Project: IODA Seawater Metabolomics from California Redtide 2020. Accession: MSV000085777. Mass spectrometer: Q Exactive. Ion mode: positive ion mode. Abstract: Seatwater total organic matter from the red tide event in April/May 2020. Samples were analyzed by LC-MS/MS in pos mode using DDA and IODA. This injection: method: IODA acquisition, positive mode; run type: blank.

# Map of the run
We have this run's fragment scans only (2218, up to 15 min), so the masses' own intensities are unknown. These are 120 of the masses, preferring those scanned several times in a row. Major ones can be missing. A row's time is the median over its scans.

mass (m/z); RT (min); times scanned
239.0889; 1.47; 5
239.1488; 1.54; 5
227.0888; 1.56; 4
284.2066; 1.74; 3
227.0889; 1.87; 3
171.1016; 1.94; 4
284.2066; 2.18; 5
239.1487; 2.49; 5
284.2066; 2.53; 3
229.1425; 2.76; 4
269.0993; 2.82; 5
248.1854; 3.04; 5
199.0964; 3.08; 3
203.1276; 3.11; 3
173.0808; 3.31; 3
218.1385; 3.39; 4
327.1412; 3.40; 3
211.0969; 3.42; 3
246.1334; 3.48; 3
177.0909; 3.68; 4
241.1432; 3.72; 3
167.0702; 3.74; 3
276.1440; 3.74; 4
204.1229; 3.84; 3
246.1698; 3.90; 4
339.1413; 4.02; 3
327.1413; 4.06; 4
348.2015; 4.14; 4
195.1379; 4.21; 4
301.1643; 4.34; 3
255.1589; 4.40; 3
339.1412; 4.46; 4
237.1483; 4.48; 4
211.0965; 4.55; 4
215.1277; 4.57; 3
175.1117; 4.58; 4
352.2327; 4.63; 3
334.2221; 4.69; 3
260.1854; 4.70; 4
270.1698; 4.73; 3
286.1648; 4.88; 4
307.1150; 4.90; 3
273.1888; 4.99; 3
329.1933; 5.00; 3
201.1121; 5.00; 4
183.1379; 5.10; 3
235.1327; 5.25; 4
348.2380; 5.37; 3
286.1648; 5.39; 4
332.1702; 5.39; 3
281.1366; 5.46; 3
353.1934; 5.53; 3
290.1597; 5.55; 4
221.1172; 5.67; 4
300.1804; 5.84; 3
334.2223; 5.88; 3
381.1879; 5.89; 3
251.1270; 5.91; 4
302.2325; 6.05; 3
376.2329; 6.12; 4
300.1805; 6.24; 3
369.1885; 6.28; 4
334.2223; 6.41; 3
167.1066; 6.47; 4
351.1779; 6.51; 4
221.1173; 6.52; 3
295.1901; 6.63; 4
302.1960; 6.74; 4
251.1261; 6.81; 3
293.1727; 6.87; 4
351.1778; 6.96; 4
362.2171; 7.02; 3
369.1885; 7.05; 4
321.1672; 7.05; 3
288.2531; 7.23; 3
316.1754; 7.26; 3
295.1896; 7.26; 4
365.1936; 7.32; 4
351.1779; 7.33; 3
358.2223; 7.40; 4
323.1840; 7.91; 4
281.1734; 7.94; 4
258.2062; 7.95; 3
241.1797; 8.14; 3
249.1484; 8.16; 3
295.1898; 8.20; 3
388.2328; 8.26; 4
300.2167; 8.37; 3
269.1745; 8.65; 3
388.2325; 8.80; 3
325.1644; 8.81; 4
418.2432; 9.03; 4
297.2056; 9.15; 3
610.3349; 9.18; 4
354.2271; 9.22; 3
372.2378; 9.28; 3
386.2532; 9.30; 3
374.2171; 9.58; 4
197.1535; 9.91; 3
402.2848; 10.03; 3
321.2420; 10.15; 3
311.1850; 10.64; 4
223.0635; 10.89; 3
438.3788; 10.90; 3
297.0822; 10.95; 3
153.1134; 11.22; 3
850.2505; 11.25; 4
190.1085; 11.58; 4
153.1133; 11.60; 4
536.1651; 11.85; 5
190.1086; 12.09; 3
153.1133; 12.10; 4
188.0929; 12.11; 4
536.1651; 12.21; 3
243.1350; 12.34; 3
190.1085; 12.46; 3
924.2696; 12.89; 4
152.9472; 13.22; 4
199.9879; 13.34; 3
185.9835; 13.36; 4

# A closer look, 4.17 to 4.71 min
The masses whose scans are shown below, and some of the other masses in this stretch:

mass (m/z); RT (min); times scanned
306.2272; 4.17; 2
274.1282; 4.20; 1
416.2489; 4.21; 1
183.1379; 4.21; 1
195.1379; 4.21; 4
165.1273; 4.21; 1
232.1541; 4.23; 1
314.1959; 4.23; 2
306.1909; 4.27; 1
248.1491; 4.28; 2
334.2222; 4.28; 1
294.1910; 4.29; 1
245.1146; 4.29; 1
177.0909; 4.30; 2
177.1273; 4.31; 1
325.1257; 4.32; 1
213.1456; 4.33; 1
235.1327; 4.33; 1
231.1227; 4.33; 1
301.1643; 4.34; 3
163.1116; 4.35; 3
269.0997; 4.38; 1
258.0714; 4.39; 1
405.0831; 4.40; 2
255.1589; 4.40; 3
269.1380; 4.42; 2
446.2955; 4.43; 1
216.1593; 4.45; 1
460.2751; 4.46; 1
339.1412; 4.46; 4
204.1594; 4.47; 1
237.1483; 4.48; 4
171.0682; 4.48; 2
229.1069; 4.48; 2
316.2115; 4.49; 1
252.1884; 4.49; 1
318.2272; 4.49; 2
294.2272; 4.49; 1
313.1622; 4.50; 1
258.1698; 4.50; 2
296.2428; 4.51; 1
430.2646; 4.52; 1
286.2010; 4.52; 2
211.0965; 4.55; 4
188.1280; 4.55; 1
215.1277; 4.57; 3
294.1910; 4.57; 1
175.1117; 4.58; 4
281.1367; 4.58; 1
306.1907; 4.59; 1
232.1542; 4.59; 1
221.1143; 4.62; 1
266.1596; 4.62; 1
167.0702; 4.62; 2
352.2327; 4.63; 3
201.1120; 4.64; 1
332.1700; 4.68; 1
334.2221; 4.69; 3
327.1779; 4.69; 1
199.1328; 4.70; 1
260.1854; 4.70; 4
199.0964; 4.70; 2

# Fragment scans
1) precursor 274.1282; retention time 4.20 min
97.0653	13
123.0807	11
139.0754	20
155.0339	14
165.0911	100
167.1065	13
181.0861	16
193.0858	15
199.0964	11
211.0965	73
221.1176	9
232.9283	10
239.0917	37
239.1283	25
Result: Mass differences fit H2O + NH3 to 239.0917, C2H5NO2 to 199.0964. Fragments with one fitting formula: 97.0653 C6H9O+. Tentative formulas, best first: C12H20NO6+, score 0.81.

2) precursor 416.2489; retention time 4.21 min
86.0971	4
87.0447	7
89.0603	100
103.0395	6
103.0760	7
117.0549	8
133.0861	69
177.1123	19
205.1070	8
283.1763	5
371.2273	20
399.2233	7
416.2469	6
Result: Ion C17H38NO10+, likely [M+NH4]+ of C17H34O10; structure open. Estimated probability 0.92.
Possible structures for C17H34O10 [M+NH4]+ (probability):
- O=COCCOCCOCCOCCOCCOCCOCCOCCO (in silico) (0.20)
- not listed (0.80)

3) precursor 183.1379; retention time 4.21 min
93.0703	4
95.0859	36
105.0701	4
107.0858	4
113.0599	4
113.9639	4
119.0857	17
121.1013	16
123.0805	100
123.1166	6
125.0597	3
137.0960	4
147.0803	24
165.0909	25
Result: Ion C11H19O2+, likely [M+H]+ of C11H18O2; structure open. Estimated probability 0.90.

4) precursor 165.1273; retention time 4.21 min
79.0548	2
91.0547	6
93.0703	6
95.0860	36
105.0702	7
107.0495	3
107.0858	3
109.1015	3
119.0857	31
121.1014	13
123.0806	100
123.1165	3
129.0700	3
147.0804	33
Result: Comes out with scan 3, and the two masses fit one molecule, C11H18O2, as [M+H]+ there and [M+H-H2O]+ here. That would make the ion C11H17O+.

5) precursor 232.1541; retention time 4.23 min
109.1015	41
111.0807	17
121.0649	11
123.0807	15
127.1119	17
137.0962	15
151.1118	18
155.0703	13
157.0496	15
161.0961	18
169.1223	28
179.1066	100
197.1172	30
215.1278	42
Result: Composition C11H22NO4+; not identified further. Estimated probability 1.00.

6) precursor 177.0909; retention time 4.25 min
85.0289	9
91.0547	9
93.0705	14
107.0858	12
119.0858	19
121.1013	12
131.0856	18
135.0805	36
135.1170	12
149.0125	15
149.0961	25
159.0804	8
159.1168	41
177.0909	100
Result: Mass differences fit H2O to 159.0804, CO to 149.0961, C2H2O to 135.0805, CH2O2 to 131.0856. Composition C11H13O2+; not identified further. Estimated probability 1.00.

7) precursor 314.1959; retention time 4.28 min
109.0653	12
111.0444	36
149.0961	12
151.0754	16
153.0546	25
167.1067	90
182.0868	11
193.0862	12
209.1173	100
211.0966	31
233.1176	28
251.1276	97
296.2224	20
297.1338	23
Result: Composition C16H28NO5+; not identified further. Estimated probability 0.94.

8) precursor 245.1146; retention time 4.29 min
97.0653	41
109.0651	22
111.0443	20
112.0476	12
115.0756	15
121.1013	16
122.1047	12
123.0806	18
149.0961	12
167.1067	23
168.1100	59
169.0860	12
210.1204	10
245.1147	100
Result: Ion C13H18NaO3+, likely [M+Na]+ of C13H18O3; structure open. Estimated probability 0.78.

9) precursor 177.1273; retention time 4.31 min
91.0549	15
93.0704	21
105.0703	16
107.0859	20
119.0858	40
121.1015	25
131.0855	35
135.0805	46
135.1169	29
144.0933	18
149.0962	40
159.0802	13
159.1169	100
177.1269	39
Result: Composition C12H17O+; not identified further. Estimated probability 1.00.

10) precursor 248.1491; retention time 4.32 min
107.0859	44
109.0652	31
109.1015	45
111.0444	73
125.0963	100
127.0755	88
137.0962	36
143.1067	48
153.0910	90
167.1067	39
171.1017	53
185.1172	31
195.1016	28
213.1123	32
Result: Composition C11H22NO5+; not identified further. Estimated probability 1.00.

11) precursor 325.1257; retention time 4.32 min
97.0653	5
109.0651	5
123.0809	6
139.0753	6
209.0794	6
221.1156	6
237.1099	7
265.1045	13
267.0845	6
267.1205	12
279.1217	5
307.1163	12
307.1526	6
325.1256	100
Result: Mass differences fit H2O to 307.1163, CH2O2 to 279.1217, C2H4O2 to 265.1045. Ion C14H22NaO7+, likely [M+Na]+ of C14H22O7; structure open. Estimated probability 0.82.

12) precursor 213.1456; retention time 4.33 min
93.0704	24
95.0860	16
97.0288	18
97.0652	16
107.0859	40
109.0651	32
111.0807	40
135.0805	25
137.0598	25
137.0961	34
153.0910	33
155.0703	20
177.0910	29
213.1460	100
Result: Unknown.

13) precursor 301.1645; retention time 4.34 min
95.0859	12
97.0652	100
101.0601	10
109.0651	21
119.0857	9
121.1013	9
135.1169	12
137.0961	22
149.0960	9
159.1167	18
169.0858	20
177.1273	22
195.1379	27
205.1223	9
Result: Composition C15H25O6+; not identified further. Estimated probability 1.00.

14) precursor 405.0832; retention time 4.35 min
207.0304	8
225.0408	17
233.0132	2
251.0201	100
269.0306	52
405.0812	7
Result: Tentative formulas, best first: C20H13N4O6+, score 0.47.

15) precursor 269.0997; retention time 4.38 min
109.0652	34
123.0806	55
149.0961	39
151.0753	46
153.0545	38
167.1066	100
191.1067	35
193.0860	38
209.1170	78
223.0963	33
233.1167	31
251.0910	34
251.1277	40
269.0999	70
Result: Mass differences fit H2O to 251.0910. Ion formula probably C11H18NaO6+. Estimated probability 0.55.

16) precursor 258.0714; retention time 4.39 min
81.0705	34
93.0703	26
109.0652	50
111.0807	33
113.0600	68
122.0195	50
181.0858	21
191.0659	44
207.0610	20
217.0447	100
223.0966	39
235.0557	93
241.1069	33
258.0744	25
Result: No annotation.

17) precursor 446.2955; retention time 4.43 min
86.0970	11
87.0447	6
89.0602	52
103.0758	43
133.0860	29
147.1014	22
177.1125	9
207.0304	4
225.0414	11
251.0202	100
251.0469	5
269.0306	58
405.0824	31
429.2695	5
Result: Ion C19H44NO10+, likely [M+NH4]+ of C19H40O10; structure open. Much of the strong signal is not assigned to this ion.

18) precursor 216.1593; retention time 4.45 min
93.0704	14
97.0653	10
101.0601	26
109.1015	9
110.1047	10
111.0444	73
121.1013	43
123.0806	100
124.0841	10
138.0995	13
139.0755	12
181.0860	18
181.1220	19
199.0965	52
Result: Ion C11H22NO3+, likely [M+NH4]+ of C11H18O3; structure open. Estimated probability 0.92.
Possible structures for C11H18O3 [M+NH4]+ (probability):
- undecane-2,5,10-trione, CC(=O)CCCCC(=O)CCC(C)=O (0.05)
- undecane-2,6,10-trione, CC(=O)CCCC(=O)CCCC(C)=O (0.05)
- 5-acetylnonane-2,8-dione, CC(=O)CCC(CCC(C)=O)C(C)=O (0.04)
- not listed (0.86)

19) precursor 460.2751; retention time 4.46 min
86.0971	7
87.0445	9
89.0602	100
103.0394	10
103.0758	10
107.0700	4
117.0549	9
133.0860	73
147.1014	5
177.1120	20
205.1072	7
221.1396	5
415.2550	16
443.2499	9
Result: Ion C19H42NO11+, likely [M+NH4]+ of C19H38O11; structure open. Estimated probability 0.92.
Possible structures for C19H38O11 [M+NH4]+ (probability):
- O=COCCOCCOCCOCCOCCOCCOCCOCCOCCO (in silico) (0.18)
- O=C(O)CCOCCOCCOCCOCCOCCOCCOCCOCCO (0.12)
- not listed (0.70)

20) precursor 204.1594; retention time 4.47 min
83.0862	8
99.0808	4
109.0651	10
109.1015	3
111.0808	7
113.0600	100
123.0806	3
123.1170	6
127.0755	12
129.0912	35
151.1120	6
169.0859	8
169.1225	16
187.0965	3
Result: Mass differences fit H2O + NH3 to 169.1225. Ion C10H22NO3+, likely [M+NH4]+ of C10H18O3; structure open. Much of the strong signal is not assigned to this ion.

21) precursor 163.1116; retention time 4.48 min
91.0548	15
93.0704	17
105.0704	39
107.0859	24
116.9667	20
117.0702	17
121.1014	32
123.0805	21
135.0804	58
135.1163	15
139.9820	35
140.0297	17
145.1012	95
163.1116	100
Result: Composition C11H15O+; not identified further. Estimated probability 1.00.

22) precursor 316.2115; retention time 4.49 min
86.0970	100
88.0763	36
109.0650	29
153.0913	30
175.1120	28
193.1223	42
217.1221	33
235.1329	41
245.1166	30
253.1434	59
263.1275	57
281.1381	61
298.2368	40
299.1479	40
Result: Ion formula probably C16H30NO5+. This ion alone may not settle the call. Estimated probability 0.51.

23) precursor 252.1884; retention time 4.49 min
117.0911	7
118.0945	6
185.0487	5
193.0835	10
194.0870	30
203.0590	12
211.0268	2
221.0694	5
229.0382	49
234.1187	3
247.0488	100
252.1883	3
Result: Ion formula probably C12H27O5+. What was isolated is the M+1 isotope of that ion.

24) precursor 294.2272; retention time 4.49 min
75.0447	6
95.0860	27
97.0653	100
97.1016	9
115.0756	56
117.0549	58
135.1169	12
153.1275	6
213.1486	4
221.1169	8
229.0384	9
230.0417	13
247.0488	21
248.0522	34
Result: Ion C14H32NO5+, likely [M+NH4]+ of C14H28O5; structure open. Estimated probability 0.82.

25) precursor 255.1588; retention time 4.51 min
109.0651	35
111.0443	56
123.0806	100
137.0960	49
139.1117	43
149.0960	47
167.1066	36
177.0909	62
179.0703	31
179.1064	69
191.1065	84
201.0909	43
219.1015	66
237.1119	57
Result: Ion C14H23O4+, likely [M+H]+ of C14H22O4; structure open. Estimated probability 0.95.

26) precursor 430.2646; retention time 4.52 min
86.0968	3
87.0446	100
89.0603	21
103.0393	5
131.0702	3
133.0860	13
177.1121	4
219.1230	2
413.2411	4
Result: Ion C18H40NO10+, likely [M+NH4]+ of C18H36O10; structure open. Estimated probability 1.00.
Possible structures for C18H36O10 [M+NH4]+ (probability):
- CC(=O)OCCOCCOCCOCCOCCOCCOCCOCCO (in silico) (0.19)
- OCCOCCOCCOC=COCCOCCOCCOCCOCCO (0.04)
- not listed (0.77)

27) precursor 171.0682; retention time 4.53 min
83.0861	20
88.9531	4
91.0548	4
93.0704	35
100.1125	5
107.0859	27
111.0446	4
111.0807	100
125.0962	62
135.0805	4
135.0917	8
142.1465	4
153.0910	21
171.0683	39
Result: Fragments with one fitting formula: 135.0917 C8H11N2+, 107.0859 C8H11+, 93.0704 C7H9+, 83.0861 C6H11+.

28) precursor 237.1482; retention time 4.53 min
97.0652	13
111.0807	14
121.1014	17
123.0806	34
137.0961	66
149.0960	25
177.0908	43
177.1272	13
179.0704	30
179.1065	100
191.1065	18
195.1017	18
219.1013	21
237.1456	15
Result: Appears at about the same time as scan 25, and the two masses fit one molecule, C14H22O4, as [M+H]+ there and [M+H-H2O]+ here. So this ion is probably C14H21O3+.

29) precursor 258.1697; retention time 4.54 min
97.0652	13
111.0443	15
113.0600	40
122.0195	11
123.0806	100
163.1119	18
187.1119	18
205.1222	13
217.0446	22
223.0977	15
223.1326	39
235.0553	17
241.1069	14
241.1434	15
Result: Ion C13H24NO4+, likely [M+NH4]+ of C13H20O4; structure open. Estimated probability 0.99.

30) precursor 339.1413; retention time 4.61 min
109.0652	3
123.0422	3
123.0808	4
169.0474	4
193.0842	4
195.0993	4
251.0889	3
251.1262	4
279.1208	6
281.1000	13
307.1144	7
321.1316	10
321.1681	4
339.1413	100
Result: Mass differences fit H2O to 321.1316, C2H4O2 to 279.1208, C6H10O4 to 193.0842. Ion C15H24NaO7+, likely [M+Na]+ of C15H24O7; structure open. Estimated probability 0.89.

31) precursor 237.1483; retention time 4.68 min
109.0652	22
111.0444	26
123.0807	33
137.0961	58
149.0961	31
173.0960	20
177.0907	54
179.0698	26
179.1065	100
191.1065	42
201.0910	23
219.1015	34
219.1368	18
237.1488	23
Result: Elutes with scan 25, and the two masses fit one molecule, C14H22O4, as [M+H]+ there and [M+H-H2O]+ here. So this ion is probably C14H21O3+.
Possible structures for C14H20O3 [M+H]+ (probability):
- CC(=O)C=C(C)C12OOC(C=C1C)CC2(C)C (0.14)
- not listed (0.86)

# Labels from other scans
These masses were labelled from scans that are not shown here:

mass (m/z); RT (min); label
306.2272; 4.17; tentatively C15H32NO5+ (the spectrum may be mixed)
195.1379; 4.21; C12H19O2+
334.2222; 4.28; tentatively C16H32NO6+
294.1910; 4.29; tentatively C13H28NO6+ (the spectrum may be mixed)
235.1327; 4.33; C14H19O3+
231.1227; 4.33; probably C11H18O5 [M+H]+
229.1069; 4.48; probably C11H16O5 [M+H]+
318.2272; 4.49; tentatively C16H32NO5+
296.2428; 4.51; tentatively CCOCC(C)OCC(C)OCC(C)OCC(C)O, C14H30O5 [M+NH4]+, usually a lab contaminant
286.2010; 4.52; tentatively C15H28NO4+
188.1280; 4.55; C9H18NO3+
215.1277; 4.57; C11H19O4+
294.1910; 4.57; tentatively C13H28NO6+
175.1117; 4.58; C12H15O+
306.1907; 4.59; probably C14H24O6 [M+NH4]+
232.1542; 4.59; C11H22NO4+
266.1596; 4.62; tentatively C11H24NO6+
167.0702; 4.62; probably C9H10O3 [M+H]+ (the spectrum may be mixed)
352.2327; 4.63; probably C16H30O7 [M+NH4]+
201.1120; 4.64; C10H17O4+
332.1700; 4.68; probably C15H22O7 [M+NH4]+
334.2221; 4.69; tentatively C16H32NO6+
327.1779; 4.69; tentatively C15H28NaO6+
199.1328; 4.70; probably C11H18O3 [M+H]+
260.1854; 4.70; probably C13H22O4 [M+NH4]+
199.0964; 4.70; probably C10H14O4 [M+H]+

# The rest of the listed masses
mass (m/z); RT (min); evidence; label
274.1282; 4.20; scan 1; not assigned
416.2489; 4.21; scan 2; probably C17H34O10 [M+NH4]+
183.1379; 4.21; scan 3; probably C11H18O2 [M+H]+
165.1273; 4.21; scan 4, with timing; probably [M+H-H2O]+ of the molecule that gives 183.1379 (C11H18O2)
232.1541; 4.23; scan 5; C11H22NO4+
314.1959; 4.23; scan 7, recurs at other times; C16H28NO5+ (perhaps background, or a peak's tail)
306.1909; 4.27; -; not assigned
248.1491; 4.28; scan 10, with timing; probably [M+NH4]+ of the molecule that gives 231.1227 (C11H18O5)
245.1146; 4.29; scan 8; probably C13H18O3 [M+Na]+
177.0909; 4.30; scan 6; C11H13O2+
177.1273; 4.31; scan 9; C12H17O+
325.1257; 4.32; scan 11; probably C14H22O7 [M+Na]+
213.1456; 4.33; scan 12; not assigned
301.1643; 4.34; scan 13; C15H25O6+
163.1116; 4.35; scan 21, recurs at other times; C11H15O+ (perhaps background, or a peak's tail)
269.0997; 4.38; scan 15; tentatively C11H18NaO6+
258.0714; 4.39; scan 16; not assigned
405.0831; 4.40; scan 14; not assigned
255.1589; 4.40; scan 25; probably C14H22O4 [M+H]+
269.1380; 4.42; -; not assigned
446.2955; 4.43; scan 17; probably C19H40O10 [M+NH4]+ (the spectrum may be mixed)
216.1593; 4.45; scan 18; probably C11H18O3 [M+NH4]+
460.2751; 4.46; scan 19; probably C19H38O11 [M+NH4]+
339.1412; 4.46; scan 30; probably C15H24O7 [M+Na]+
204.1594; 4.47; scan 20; probably C10H18O3 [M+NH4]+ (the spectrum may be mixed)
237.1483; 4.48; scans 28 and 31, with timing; probably [M+H-H2O]+ of the molecule that gives 255.1589 (C14H22O4)
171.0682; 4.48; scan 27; not assigned
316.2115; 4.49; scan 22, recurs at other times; tentatively C16H30NO5+ (perhaps background, or a peak's tail)
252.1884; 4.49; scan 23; perhaps an isotope peak of C12H27O5+
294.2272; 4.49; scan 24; probably C14H28O5 [M+NH4]+
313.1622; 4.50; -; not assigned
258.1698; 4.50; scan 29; probably C13H20O4 [M+NH4]+
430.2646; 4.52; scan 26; probably C18H36O10 [M+NH4]+
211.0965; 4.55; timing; probably [M+H-H2O]+ of the molecule that gives 229.1069 (C11H16O5)
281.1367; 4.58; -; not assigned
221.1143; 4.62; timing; probably [M+Na]+ of the molecule that gives 199.1328 (C11H18O3)

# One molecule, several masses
- At 4.21 min, 2 masses probably come from one molecule, C11H18O2: 183.1379 [M+H]+ and 165.1273 [M+H-H2O]+.
- At 4.33 min, 2 masses probably come from one molecule, C11H18O5: 231.1227 [M+H]+ and 248.1491 [M+NH4]+.
- At 4.40 min, 2 masses probably come from one molecule, C14H22O4: 255.1589 [M+H]+ and 237.1483 [M+H-H2O]+.
- At 4.48 min, 2 masses probably come from one molecule, C11H16O5: 229.1069 [M+H]+ and 211.0965 [M+H-H2O]+.
- At 4.70 min, 2 masses probably come from one molecule, C11H18O3: 199.1328 [M+H]+ and 221.1143 [M+Na]+.